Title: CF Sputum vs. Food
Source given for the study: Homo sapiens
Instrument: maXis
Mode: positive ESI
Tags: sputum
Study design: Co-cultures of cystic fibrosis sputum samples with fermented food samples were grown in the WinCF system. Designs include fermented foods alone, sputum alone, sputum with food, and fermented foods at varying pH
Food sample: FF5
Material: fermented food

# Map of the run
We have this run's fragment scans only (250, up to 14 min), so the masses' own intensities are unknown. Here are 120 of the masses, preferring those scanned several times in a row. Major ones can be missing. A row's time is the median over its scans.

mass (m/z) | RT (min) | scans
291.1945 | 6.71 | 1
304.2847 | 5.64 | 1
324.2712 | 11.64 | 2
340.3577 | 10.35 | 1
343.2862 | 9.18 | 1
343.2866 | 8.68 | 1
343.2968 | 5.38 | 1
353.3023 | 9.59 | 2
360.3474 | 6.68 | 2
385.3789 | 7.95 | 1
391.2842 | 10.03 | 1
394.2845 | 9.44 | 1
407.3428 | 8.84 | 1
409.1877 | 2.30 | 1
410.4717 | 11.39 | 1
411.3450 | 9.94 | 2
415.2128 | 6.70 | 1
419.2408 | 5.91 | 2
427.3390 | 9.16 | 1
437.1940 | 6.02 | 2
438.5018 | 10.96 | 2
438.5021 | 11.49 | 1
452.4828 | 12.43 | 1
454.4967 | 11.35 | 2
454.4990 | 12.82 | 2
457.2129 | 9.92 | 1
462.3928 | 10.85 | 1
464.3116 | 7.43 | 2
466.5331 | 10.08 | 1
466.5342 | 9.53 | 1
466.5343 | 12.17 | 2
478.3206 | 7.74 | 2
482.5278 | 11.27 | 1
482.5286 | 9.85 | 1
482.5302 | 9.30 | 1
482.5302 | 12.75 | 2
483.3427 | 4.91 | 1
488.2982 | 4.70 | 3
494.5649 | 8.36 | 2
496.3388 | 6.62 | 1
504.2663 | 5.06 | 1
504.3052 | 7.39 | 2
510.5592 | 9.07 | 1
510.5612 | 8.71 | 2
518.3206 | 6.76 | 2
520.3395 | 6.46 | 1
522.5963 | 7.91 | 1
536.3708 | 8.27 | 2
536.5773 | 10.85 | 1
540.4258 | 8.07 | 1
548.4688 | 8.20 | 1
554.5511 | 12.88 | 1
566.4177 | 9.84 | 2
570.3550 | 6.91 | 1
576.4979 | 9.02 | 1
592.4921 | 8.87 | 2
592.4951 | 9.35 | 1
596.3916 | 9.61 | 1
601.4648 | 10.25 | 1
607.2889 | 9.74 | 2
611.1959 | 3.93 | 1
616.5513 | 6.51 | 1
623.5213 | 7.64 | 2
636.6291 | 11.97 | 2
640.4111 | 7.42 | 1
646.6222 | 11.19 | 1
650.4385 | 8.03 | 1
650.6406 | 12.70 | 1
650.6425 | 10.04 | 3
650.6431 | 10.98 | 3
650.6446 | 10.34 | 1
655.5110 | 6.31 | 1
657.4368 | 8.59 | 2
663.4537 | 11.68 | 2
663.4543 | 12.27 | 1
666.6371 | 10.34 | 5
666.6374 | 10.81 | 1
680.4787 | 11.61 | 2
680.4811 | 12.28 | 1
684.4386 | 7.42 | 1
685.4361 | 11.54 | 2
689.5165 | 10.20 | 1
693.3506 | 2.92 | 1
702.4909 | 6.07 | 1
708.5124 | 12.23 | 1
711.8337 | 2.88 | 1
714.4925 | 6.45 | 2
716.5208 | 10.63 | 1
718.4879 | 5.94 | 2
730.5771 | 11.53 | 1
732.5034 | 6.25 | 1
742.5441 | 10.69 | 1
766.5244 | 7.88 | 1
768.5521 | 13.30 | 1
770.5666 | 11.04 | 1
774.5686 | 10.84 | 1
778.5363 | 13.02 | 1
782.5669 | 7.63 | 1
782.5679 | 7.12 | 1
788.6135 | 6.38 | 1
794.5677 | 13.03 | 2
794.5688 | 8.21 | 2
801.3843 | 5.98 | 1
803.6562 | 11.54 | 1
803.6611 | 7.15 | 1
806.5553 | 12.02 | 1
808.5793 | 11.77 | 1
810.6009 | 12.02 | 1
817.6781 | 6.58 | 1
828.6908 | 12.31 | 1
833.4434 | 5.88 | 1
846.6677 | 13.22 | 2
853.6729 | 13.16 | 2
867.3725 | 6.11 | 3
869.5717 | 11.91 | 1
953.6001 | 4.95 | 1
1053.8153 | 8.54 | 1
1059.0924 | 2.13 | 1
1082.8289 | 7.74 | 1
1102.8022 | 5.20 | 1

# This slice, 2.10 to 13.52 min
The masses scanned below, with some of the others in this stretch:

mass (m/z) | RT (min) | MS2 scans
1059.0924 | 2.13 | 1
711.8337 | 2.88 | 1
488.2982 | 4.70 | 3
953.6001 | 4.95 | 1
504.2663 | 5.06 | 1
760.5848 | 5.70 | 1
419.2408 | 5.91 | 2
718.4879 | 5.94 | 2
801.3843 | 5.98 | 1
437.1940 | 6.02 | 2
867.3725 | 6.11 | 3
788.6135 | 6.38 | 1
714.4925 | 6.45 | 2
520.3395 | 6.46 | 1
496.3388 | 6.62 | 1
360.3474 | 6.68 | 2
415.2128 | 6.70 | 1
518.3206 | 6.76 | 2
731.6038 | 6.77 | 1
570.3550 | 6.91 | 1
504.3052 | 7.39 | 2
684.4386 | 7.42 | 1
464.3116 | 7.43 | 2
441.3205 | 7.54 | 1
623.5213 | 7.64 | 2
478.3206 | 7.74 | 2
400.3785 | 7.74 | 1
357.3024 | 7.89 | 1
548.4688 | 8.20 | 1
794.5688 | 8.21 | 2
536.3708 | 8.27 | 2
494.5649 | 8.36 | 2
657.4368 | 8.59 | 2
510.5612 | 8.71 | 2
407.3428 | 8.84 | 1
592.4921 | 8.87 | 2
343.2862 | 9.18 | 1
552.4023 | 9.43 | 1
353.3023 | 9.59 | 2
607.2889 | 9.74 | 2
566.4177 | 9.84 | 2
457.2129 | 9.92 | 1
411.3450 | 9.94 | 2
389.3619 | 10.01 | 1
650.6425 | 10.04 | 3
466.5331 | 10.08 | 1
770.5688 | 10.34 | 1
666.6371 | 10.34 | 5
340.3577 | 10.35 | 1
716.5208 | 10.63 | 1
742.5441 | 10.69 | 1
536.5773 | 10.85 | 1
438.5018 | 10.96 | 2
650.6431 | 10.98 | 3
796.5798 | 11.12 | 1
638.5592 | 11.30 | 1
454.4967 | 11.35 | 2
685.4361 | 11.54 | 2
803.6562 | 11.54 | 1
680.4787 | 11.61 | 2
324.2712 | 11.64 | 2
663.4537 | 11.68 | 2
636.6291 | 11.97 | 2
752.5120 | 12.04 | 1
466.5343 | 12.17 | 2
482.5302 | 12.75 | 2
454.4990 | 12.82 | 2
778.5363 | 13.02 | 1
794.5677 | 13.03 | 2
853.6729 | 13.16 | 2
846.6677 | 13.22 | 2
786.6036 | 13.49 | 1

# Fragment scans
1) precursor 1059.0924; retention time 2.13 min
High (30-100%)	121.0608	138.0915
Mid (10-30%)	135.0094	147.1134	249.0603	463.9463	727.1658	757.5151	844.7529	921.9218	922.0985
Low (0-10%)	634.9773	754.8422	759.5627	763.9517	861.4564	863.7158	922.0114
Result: Fragments with one fitting formula: 147.1134 C6H15N2O2+, 138.0915 C8H12NO+. Formula: undetermined. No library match.

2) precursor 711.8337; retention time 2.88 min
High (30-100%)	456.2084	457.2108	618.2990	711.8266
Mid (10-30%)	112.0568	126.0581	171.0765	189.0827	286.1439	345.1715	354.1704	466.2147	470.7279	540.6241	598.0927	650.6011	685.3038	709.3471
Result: Fragments with one fitting formula: 171.0765 C7H11N2O3+. Formula: undetermined. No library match.

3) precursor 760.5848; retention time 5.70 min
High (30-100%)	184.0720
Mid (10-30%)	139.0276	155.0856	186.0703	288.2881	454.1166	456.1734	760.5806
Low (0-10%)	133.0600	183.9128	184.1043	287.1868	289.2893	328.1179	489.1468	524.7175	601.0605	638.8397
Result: Composition C42H83NO8P+; not identified further.

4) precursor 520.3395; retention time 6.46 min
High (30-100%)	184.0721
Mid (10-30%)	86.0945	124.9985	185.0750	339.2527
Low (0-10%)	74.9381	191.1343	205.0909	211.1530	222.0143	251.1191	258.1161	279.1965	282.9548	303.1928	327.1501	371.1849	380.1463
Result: Lipid: LPC 18:2 (C26H50NO7P, [M+H]+).
Peak assignments:
339.2527 = C20H35O4+
279.1965 = C17H27O3+

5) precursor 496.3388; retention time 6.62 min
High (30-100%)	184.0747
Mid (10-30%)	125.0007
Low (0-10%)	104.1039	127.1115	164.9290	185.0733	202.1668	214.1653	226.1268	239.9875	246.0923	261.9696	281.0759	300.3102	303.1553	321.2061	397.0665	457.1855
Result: Composition C24H51NO7P+; not identified further.

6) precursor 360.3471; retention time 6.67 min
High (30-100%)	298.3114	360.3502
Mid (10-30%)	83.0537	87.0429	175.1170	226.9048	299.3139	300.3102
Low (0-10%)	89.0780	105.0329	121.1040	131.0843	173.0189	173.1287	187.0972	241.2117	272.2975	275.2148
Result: Composition C21H46NO3+; not identified further.
Peak assignments:
360.3502 = precursor
298.3114 = C19H40NO+ loss of C2H6O2
Possible structures for C21H46NO3 [M]+ (probability):
0.14 bis(2-hydroxyethyl)-(2-hydroxyhexadecyl)-methylazanium, CCCCCCCCCCCCCCC(O)C[N+](C)(CCO)CCO
0.86 other

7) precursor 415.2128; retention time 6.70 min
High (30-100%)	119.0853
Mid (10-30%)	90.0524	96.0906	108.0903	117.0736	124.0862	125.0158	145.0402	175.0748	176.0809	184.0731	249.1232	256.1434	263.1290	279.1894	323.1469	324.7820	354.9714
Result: Fragments with one fitting formula: 119.0853 C9H11+. Formula: undetermined. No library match.

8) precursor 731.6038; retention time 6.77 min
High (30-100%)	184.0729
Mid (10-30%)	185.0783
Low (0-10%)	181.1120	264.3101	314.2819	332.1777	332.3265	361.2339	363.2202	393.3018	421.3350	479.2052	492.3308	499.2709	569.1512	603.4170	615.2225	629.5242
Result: Lipid: SM 36:1;O2 (C41H83N2O6P, [M+H]+). Sum composition; the individual chains are not resolved.

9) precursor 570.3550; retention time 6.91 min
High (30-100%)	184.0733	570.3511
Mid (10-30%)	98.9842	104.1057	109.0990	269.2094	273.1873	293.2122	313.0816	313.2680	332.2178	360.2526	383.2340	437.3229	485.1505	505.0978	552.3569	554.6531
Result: Lipid: LPC 22:5 (C30H52NO7P, [M+H]+).
Peak assignments:
570.3511 = precursor
383.2340 = C21H36O4P+
360.2526 = C22H34NO3+
293.2122 = C18H29O3+
98.9842 = H4O4P+

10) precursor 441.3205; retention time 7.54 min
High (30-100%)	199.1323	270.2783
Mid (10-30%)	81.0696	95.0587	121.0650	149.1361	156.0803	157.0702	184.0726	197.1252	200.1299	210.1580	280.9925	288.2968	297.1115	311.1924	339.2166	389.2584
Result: Fragments with one fitting formula: 156.0803 C11H10N+, 121.0650 C8H9O+, 81.0696 C6H9+. Formula: undetermined. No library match.

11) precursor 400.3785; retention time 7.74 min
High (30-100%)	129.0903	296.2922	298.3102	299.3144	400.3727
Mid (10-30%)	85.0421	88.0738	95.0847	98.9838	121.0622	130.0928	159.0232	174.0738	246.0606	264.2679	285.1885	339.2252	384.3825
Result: Formula: undetermined. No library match.

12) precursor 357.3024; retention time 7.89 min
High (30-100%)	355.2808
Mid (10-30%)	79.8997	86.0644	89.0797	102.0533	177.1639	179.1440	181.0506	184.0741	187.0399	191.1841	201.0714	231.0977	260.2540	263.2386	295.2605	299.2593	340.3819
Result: Formula: undetermined. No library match.

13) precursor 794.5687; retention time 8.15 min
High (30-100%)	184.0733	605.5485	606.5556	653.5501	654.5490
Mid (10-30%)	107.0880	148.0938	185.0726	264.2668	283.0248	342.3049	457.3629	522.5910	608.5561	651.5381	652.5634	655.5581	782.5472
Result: Composition C45H81NO8P+; not identified further.
Peak assignments:
654.5490 = C42H72NO4+
651.5381 = C43H71O4+
605.5485 = C39H73O4+

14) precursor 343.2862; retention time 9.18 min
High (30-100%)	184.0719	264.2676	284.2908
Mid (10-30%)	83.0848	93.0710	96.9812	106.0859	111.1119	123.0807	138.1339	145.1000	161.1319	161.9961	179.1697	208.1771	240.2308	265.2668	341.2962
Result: Fragments with one fitting formula: 123.0807 C8H11O+, 106.0859 C4H12NO2+. Formula: undetermined. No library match.

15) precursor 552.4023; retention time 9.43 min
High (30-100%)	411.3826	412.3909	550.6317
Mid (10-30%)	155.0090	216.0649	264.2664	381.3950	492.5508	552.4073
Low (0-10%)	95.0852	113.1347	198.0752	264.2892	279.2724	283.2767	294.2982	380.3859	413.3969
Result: Composition C28H59NO7P+; not identified further. Class: Glycerophospholipids.
Peak assignments:
552.4073 = precursor
411.3826 = C26H51O3+
95.0852 = C7H11+

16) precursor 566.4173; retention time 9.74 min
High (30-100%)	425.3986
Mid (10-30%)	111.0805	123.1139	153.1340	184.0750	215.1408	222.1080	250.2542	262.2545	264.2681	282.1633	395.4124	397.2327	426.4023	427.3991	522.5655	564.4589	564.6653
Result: Ion formula probably C29H61NO7P+.

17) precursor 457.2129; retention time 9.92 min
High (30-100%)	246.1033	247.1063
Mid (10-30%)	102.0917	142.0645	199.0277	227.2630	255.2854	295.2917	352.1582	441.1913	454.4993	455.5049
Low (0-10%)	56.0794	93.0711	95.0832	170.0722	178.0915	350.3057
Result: Fragments with one fitting formula: 102.0917 C5H12NO+. Formula: undetermined. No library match.

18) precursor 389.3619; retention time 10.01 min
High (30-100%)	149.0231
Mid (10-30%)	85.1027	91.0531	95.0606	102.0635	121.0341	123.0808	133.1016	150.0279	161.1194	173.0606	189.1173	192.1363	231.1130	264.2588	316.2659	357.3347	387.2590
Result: Fragments with one fitting formula: 133.1016 C10H13+, 123.0808 C8H11O+, 95.0606 C5H7N2+. Formula: undetermined. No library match.

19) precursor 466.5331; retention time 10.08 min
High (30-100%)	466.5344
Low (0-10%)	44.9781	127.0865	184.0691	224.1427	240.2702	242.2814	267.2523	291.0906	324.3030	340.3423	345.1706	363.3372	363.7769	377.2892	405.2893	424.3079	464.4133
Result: Ion formula probably C32H68N+. This scan alone may not settle the call.

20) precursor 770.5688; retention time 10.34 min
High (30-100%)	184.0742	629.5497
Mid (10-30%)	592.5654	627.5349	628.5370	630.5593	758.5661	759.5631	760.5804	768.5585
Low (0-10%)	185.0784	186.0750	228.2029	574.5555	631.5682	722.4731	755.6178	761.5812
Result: Composition C43H81NO8P+; not identified further. Class: Glycerophospholipids.
Peak assignments:
631.5682 = C41H75O4+
630.5593 = C37H77NO4P+
629.5497 = C41H73O4+
627.5349 = C41H71O4+
592.5654 = C38H74NO3+
574.5555 = C38H72NO2+

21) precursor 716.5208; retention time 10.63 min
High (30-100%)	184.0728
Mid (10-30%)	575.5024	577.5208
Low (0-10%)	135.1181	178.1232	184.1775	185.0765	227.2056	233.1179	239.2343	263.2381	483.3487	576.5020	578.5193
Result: Composition C39H75NO8P+; not identified further.
Peak assignments:
577.5208 = C37H69O4+
576.5020 = C36H66NO4+
575.5024 = C37H67O4+

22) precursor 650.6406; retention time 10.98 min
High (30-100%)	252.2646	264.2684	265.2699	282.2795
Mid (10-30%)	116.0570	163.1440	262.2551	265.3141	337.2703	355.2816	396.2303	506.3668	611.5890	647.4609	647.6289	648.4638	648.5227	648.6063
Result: Ion formula probably C42H84NO3+. This scan alone may not settle the call. Much of the strong signal is not assigned to this ion.

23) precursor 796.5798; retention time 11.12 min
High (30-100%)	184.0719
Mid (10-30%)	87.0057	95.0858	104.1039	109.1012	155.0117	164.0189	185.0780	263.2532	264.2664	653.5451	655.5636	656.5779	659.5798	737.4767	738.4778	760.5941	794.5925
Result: Neutral losses: C2H8NO4P to 655.5636. Fragments with one fitting formula: 109.1012 C8H13+, 95.0858 C7H11+. Formula: undetermined. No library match.

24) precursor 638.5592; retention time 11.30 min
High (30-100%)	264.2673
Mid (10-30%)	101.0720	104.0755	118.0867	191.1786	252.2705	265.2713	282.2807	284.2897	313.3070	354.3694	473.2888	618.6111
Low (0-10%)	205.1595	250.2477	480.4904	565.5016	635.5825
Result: Fragments with one fitting formula: 118.0867 C5H12NO2+. Formula: undetermined. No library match.

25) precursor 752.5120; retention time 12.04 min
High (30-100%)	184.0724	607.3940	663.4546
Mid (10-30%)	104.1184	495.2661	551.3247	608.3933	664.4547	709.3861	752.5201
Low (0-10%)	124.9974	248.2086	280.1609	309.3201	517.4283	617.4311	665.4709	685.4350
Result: Fragments with one fitting formula: 104.1184 C4H14N3+. Formula: undetermined. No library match.

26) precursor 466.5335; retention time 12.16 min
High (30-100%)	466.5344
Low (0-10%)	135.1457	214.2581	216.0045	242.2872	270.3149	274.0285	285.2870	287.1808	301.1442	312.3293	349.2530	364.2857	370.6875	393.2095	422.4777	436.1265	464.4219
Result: Ion formula probably C32H68N+. This scan alone may not settle the call.

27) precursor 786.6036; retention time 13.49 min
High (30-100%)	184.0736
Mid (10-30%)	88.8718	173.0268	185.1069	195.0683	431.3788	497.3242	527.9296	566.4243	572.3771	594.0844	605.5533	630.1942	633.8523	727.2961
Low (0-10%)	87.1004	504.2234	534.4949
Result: phosphatidylcholine; PC 36:2; C44H84NO8P; [M+H]+. Only the total of carbons and double bonds is known.
Peak assignments:
605.5533 = C39H73O4+
497.3242 = C24H50O8P+
195.0683 = C13H9NO+•

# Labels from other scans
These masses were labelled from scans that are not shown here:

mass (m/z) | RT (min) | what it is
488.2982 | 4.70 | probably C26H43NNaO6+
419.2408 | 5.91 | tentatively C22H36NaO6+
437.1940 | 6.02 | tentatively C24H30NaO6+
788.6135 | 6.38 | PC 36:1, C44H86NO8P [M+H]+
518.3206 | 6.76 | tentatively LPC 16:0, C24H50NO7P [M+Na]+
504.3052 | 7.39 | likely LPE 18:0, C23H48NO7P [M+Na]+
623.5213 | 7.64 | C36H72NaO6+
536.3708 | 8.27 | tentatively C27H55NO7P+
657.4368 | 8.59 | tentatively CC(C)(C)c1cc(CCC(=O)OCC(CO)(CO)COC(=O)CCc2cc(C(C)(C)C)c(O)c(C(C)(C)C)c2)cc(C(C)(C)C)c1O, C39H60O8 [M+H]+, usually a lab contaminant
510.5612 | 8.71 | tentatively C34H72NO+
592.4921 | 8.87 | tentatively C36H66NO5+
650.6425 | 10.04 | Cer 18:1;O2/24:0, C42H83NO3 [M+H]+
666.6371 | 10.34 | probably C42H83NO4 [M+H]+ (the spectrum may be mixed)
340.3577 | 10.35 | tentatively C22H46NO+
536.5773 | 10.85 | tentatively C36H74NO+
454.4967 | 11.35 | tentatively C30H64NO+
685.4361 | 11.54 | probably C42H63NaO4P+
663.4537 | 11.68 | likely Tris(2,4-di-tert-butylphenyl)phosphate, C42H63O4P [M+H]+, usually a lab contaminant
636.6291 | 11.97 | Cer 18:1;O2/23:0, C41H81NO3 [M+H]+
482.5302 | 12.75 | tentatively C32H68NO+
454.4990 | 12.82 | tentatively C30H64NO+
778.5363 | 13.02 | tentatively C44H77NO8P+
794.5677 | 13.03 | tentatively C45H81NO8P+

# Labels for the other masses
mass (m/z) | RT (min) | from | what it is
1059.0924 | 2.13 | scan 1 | unknown
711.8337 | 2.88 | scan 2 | unknown
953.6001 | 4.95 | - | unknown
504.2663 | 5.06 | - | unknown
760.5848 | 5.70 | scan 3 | probably C42H83NO8P+
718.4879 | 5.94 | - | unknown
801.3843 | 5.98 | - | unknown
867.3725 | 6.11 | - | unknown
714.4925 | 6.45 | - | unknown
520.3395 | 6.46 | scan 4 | LPC 18:2, C26H50NO7P [M+H]+
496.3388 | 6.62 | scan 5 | probably C24H51NO7P+
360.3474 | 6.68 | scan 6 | C21H46NO3+
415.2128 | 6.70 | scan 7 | unknown
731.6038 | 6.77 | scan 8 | SM 36:1;O2, C41H83N2O6P [M+H]+
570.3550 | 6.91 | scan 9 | LPC 22:5, C30H52NO7P [M+H]+
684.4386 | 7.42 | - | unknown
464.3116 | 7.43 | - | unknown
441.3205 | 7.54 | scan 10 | unknown
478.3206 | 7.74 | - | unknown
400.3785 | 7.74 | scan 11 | unknown
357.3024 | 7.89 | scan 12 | unknown
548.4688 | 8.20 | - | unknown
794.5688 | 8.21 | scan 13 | C45H81NO8P+
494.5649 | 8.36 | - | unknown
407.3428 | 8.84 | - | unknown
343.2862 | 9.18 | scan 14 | unknown
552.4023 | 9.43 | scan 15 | C28H59NO7P+
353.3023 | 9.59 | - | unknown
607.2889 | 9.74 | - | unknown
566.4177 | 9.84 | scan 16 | tentatively C29H61NO7P+
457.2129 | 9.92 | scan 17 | unknown
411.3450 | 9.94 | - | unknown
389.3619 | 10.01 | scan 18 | unknown
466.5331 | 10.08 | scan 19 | tentatively C32H68N+
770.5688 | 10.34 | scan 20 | C43H81NO8P+
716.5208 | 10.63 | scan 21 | C39H75NO8P+
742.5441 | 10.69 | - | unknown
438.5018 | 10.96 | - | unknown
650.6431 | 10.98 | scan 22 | tentatively C42H84NO3+ (the spectrum may be mixed)
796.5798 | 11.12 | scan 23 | unknown
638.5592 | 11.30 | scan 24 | unknown
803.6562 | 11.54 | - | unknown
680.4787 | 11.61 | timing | probably [M+NH4]+ of the molecule that gives 663.4537 (likely Tris(2,4-di-tert-butylphenyl)phosphate), usually a lab contaminant
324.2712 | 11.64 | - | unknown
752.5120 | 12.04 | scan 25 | unknown
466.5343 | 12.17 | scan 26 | tentatively C32H68N+
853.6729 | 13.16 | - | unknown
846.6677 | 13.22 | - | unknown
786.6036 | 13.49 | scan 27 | PC 36:2, C44H84NO8P [M+H]+

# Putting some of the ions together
- At 11.68 min, 2 masses probably come from one molecule, likely Tris(2,4-di-tert-butylphenyl)phosphate (C42H63O4P), usually a lab contaminant: 663.4537 [M+H]+ and 680.4787 [M+NH4]+.